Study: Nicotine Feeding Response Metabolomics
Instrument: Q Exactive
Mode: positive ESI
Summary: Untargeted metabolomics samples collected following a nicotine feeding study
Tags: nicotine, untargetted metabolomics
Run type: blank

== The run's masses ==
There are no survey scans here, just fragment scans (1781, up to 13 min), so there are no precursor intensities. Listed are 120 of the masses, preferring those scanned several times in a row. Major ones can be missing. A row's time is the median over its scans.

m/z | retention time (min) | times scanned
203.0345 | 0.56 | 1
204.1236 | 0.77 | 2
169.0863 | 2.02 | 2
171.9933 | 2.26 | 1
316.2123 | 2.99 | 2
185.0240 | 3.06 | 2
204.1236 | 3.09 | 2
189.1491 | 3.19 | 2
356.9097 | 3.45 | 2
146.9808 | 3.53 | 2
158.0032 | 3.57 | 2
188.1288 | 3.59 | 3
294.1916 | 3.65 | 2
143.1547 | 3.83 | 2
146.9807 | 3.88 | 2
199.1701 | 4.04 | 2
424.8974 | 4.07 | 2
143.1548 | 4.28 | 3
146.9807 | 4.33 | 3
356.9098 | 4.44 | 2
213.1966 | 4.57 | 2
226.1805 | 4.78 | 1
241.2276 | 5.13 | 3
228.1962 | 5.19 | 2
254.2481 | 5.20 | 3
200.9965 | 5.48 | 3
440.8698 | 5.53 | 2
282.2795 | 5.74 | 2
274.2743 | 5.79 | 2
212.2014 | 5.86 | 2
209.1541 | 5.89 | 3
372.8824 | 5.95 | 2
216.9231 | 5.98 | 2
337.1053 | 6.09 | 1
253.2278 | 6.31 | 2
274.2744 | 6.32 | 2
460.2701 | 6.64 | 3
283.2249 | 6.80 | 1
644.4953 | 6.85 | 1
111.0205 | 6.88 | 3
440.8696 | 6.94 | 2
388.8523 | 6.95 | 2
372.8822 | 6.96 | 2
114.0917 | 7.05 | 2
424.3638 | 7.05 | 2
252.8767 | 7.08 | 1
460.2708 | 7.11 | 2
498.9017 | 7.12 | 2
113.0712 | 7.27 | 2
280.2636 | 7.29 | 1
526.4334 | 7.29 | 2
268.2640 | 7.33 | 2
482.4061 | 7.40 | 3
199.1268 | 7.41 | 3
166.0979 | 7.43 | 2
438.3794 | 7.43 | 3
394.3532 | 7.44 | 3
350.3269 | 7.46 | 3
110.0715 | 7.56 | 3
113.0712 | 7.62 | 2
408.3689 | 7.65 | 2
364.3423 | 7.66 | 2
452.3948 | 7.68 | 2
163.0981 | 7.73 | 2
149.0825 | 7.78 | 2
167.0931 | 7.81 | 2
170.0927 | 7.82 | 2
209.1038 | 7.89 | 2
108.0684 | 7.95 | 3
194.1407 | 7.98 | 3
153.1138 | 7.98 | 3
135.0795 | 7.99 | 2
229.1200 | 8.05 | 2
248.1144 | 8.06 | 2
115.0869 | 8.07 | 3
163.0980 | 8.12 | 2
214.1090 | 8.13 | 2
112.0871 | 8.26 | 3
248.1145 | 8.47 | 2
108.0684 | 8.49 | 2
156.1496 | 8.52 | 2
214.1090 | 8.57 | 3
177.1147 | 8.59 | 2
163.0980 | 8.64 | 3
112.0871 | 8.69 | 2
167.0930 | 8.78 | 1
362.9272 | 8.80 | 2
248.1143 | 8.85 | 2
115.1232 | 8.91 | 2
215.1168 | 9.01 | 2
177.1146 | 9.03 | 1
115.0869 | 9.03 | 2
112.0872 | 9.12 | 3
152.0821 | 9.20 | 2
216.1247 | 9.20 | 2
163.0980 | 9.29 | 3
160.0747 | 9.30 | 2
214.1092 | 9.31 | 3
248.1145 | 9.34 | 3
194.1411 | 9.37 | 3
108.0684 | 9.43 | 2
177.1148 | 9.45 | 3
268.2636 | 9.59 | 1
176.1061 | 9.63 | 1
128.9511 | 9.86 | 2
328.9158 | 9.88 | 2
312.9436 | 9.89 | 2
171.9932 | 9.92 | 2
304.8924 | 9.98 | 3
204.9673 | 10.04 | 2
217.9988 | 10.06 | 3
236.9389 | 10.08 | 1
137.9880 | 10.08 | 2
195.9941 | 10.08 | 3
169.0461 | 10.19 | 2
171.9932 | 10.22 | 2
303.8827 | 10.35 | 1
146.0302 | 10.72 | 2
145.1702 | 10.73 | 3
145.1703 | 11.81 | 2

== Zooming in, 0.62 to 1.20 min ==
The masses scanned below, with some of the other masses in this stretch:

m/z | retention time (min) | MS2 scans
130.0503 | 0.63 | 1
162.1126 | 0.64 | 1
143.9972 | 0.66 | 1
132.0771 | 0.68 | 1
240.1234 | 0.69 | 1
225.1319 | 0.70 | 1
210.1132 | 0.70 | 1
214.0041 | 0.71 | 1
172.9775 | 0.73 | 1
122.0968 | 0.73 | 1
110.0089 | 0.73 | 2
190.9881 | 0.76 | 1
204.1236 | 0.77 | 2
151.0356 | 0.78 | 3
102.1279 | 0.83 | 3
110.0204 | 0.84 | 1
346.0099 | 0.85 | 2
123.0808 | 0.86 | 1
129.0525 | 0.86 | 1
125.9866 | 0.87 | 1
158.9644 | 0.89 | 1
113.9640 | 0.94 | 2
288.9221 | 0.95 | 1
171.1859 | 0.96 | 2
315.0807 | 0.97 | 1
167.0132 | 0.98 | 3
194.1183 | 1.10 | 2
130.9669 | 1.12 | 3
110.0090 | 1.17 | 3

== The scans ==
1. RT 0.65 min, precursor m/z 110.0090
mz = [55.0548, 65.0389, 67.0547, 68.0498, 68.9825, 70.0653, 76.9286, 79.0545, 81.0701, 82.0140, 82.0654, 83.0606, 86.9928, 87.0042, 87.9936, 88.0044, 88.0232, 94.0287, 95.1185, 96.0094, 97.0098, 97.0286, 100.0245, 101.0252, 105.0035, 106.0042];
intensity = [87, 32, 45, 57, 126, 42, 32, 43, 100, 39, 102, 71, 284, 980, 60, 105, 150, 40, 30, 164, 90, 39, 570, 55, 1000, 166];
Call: Likely magnesium adduct ion: MgC3H4NO2+. Estimated probability 0.88.

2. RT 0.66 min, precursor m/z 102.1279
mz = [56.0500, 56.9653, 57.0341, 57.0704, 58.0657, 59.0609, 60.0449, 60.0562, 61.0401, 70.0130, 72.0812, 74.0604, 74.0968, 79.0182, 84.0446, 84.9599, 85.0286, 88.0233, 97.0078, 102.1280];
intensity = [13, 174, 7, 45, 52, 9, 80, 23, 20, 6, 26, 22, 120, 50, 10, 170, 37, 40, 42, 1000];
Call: C6H16N+; most likely C6H15N as [M+H]+. No structure assigned.

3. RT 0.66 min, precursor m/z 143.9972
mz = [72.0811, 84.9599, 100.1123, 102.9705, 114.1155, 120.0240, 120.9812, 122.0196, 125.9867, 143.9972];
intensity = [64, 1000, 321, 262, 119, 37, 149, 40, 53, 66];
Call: No confident formula. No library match.

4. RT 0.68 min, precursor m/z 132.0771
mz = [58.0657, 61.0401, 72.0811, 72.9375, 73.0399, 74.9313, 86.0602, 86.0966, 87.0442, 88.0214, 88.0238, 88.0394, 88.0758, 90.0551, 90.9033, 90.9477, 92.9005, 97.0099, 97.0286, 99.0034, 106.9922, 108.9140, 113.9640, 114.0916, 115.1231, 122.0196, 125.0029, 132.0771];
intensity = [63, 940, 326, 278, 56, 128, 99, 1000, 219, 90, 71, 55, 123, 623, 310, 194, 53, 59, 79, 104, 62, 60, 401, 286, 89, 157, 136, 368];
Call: The ion is C4H10N3O2+. This scan alone may not settle the call. Much of the strong signal is not assigned to this ion.

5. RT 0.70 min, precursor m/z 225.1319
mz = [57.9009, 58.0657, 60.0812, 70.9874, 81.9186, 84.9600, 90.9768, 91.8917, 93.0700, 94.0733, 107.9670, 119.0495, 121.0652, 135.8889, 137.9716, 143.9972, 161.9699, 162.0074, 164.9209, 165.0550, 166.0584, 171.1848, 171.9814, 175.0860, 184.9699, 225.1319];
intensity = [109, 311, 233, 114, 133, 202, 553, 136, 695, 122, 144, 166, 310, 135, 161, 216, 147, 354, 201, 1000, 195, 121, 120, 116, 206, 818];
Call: The ion is C12H18NO3+. What was isolated is the M+1 isotope of that ion.

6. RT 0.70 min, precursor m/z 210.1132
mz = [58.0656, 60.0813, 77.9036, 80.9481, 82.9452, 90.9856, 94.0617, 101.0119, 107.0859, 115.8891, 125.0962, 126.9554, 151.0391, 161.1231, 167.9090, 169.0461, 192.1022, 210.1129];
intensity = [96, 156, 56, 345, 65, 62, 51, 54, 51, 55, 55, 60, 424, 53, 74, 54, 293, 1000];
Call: The ion is C11H16NO3+. This scan alone may not settle the call. Estimated probability 0.94.
Fragment ions: 58.0656 = C3H8N+ | 60.0813 = C3H10N+ | 107.0859 = C8H11+ | 125.0962 = C8H13O+ (C3H3NO2 lost) | 151.0391 = C8H7O3+ (C3H9N lost) | 192.1022 = C11H14NO2+ (H2O lost) | 210.1129 = precursor

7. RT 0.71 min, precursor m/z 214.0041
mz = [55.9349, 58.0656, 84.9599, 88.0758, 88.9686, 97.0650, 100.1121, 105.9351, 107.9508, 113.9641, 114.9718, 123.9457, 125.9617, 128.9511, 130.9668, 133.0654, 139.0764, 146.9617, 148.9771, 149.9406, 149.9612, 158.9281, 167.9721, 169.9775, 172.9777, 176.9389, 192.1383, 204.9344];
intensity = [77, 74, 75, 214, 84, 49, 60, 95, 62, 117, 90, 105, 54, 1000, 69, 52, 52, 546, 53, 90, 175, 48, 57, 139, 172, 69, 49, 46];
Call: Reads as inorganic or metal-containing ion. Estimated probability 0.80.

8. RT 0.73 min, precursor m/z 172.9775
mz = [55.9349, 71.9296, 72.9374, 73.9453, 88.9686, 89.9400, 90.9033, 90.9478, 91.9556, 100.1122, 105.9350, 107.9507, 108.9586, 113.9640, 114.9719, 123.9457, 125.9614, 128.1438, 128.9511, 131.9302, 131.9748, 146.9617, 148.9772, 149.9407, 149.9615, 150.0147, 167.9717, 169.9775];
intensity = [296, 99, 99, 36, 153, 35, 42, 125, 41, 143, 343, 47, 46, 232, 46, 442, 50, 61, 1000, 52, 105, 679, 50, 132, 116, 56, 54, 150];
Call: Reads as inorganic or metal-containing ion. Estimated probability 0.80.

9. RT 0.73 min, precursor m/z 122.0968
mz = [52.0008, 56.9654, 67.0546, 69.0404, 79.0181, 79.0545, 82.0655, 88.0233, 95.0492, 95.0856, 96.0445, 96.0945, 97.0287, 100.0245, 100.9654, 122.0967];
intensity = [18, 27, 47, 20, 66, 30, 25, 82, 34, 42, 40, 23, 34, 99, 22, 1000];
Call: Ion formula probably C8H12N+. The call may need more than this one scan.

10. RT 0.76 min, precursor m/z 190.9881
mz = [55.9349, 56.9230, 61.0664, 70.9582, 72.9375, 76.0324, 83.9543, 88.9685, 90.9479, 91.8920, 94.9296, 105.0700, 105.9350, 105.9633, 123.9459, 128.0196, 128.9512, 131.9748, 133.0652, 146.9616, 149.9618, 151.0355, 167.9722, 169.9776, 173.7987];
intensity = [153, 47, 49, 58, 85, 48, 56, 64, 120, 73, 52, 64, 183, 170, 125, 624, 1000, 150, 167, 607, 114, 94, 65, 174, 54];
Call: Reads as inorganic or metal-containing ion. Estimated probability 0.80.

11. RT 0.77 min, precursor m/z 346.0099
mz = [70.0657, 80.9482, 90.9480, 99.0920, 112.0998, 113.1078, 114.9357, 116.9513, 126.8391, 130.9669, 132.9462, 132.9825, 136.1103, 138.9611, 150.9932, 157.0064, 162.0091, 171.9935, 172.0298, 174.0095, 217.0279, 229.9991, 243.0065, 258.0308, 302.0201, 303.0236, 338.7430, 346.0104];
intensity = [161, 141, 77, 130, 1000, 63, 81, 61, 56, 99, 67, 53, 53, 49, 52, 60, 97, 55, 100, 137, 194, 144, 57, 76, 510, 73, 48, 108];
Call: Precursor loses CO2 to 302.0201. Fragments with one fitting formula: 113.1078 C6H13N2+, 99.0920 C5H11N2+, 70.0657 C4H8N+. Commonly read as 70.0657 (proline immonium), though other structures fit. No confident formula. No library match.

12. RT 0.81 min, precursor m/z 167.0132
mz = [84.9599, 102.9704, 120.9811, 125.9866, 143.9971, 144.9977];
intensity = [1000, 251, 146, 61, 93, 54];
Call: Reads as inorganic or metal-containing ion. Estimated probability 0.80.

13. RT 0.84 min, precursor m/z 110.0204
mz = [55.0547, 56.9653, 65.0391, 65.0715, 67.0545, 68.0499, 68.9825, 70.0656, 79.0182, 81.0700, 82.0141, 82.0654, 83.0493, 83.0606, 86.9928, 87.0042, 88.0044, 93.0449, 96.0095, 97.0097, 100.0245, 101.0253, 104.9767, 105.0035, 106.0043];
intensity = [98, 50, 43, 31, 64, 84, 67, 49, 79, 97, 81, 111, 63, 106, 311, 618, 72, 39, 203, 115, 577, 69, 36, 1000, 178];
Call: Reads as inorganic or metal-containing ion. Estimated probability 0.65.

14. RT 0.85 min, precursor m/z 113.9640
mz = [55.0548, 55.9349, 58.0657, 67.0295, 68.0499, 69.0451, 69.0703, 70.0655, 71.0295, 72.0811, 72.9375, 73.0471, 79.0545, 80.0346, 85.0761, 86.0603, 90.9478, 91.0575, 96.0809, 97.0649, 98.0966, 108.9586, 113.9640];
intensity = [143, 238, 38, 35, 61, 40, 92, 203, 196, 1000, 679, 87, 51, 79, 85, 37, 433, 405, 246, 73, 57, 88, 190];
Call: Likely iron adduct ion: FeC2H4NO+. This scan alone may not settle the call. Estimated probability 0.95.

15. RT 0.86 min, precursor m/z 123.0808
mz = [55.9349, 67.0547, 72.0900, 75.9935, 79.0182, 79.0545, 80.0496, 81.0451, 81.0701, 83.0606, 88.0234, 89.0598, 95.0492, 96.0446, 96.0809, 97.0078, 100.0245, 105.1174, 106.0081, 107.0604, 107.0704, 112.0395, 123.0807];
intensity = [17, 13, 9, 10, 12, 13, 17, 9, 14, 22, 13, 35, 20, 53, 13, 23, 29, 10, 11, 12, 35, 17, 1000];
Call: C8H11O+; most likely C8H10O as [M+H]+. No structure assigned.

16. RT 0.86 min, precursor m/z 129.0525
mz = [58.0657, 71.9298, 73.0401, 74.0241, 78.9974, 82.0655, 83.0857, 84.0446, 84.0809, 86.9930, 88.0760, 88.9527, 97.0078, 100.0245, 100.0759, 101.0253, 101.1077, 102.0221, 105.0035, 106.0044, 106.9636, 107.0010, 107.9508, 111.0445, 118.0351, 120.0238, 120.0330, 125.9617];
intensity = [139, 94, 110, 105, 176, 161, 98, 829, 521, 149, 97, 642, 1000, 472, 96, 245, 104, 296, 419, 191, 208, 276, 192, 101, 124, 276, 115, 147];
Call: Fragments with one fitting formula: 84.0446 C4H6NO+, 74.0241 C2H4NO2+, 73.0401 C2H5N2O+. Commonly read as 84.0446 (glutamate or glutamine fragment), though other structures fit. No confident formula. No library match.

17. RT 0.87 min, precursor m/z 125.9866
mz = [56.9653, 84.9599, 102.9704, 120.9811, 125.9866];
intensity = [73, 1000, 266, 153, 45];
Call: Likely calcium adduct ion: CaC3H4NO2+. Estimated probability 0.65.

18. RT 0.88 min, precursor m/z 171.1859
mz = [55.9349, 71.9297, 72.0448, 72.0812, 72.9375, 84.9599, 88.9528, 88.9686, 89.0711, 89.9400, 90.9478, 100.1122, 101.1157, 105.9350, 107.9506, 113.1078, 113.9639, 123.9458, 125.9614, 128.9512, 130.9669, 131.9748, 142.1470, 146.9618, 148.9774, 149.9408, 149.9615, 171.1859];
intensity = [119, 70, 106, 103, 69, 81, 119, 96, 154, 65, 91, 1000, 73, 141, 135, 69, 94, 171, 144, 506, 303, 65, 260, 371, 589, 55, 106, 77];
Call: C10H23N2+; most likely C10H22N2 as [M+H]+. No structure assigned. Much of the strong signal is not assigned to this ion.

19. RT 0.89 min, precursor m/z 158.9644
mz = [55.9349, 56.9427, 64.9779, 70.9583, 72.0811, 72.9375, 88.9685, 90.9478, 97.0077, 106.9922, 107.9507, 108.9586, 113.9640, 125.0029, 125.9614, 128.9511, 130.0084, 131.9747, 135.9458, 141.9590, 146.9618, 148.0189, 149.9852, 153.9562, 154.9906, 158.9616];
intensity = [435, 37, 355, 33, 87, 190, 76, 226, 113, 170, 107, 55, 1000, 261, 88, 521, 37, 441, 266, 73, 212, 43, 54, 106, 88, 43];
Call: Reads as salt cluster ion. Estimated probability 0.80.

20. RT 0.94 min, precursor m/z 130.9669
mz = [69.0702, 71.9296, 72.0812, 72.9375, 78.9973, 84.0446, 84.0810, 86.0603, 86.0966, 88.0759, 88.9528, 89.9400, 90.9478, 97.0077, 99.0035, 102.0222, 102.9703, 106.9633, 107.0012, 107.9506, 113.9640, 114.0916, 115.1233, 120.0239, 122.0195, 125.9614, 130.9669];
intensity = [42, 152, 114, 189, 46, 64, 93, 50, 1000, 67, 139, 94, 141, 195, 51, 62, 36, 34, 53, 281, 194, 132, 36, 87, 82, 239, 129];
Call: Likely iron adduct ion: FeC2H5NO2+. Estimated probability 0.97.

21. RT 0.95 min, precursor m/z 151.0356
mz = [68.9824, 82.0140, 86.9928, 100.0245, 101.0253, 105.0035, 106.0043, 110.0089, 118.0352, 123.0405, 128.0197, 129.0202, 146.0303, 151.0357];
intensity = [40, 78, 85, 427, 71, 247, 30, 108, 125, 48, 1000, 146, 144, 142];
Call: Likely magnesium adduct ion: MgC5H7N2O2+. Estimated probability 0.79.

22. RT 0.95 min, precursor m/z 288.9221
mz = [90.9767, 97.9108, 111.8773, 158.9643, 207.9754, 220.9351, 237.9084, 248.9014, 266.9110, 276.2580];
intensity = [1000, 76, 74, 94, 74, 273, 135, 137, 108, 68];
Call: Reads as inorganic or metal-containing ion. Estimated probability 0.80.

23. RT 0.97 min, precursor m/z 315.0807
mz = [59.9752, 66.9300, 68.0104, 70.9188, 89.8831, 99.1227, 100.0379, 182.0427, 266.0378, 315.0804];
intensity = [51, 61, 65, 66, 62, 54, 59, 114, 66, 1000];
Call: [M+Na]+ of C10H16N2O8; best candidate, uncertain: EDTA, O=C(O)CN(CCN(CC(=O)O)CC(=O)O)CC(=O)O.

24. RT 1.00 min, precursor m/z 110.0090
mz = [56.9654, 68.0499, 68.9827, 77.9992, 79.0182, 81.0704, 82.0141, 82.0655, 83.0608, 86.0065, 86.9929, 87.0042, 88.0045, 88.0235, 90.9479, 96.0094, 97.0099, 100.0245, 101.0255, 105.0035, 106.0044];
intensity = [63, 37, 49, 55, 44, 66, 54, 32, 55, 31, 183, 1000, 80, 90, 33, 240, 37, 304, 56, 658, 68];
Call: Likely magnesium adduct ion: MgC3H4NO2+. Estimated probability 0.94.

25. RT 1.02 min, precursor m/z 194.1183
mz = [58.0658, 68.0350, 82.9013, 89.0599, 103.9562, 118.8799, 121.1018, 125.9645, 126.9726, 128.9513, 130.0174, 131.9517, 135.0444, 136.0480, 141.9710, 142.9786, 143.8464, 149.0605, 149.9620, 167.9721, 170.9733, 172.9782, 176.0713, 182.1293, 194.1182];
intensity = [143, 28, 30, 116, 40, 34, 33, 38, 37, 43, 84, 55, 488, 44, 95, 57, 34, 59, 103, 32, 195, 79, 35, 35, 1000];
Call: Ion formula probably C11H16NO2+. Estimated probability 0.66.
Candidates for C11H16NO2 [M]+, with the chance of each: (3-carboxyphenyl)methyl-trimethylazanium, C[N+](C)(C)Cc1cccc(C(=O)O)c1: 0.47 | (4-carboxyphenyl)methyl-trimethylazanium, C[N+](C)(C)Cc1ccc(C(=O)O)cc1: 0.05 | something else: 0.48
Fragment ions: 58.0658 = C3H8N+ | 121.1018 = C9H13+ (C2H3NO2 lost) | 135.0444 = C8H7O2+ (C3H9N lost) | 149.0605 = C9H9O2+ (C2H7N lost) | 194.1182 = precursor

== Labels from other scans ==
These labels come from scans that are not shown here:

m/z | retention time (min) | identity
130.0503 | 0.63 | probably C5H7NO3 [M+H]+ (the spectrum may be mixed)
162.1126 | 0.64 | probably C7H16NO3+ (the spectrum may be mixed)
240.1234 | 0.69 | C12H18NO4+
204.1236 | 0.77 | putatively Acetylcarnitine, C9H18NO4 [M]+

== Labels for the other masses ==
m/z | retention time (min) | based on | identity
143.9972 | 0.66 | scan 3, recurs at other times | unknown (perhaps background, or a peak's tail)
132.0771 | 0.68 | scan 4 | probably C4H10N3O2+ (the spectrum may be mixed)
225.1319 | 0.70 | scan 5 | perhaps an isotope peak of C12H18NO3+
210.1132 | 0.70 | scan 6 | probably C11H16NO3+
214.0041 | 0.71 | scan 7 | probably an inorganic or metal-containing ion
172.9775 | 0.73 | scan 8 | probably an inorganic or metal-containing ion
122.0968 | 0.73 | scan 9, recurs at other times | tentatively C8H12N+ (perhaps background, or a peak's tail)
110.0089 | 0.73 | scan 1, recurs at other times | probably a magnesium adduct ion (perhaps background, or a peak's tail)
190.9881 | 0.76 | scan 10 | probably an inorganic or metal-containing ion
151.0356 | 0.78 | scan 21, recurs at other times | probably a magnesium adduct ion (perhaps background, or a peak's tail)
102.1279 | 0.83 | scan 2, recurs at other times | probably C6H15N [M+H]+ (perhaps background, or a peak's tail)
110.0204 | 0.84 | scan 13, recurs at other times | probably an inorganic or metal-containing ion (perhaps background, or a peak's tail)
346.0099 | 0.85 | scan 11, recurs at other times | unknown (perhaps background, or a peak's tail)
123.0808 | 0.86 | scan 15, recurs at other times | probably C8H10O [M+H]+ (perhaps background, or a peak's tail)
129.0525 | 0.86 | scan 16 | unknown
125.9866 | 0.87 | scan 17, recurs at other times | probably a calcium adduct ion (perhaps background, or a peak's tail)
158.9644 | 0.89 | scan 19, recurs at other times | probably a salt cluster ion (perhaps background, or a peak's tail)
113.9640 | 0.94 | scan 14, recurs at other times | probably an iron adduct ion (perhaps background, or a peak's tail)
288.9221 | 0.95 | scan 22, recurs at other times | probably an inorganic or metal-containing ion (perhaps background, or a peak's tail)
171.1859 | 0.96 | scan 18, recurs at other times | probably C10H22N2 [M+H]+ (the spectrum may be mixed) (perhaps background, or a peak's tail)
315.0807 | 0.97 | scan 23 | tentatively EDTA, C10H16N2O8 [M+Na]+, usually a lab contaminant
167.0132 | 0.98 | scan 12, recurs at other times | probably an inorganic or metal-containing ion (perhaps background, or a peak's tail)
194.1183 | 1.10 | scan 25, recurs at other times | tentatively C11H16NO2+ (perhaps background, or a peak's tail)
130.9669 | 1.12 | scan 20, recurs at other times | probably an iron adduct ion (perhaps background, or a peak's tail)
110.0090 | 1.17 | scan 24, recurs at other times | probably a magnesium adduct ion (perhaps background, or a peak's tail)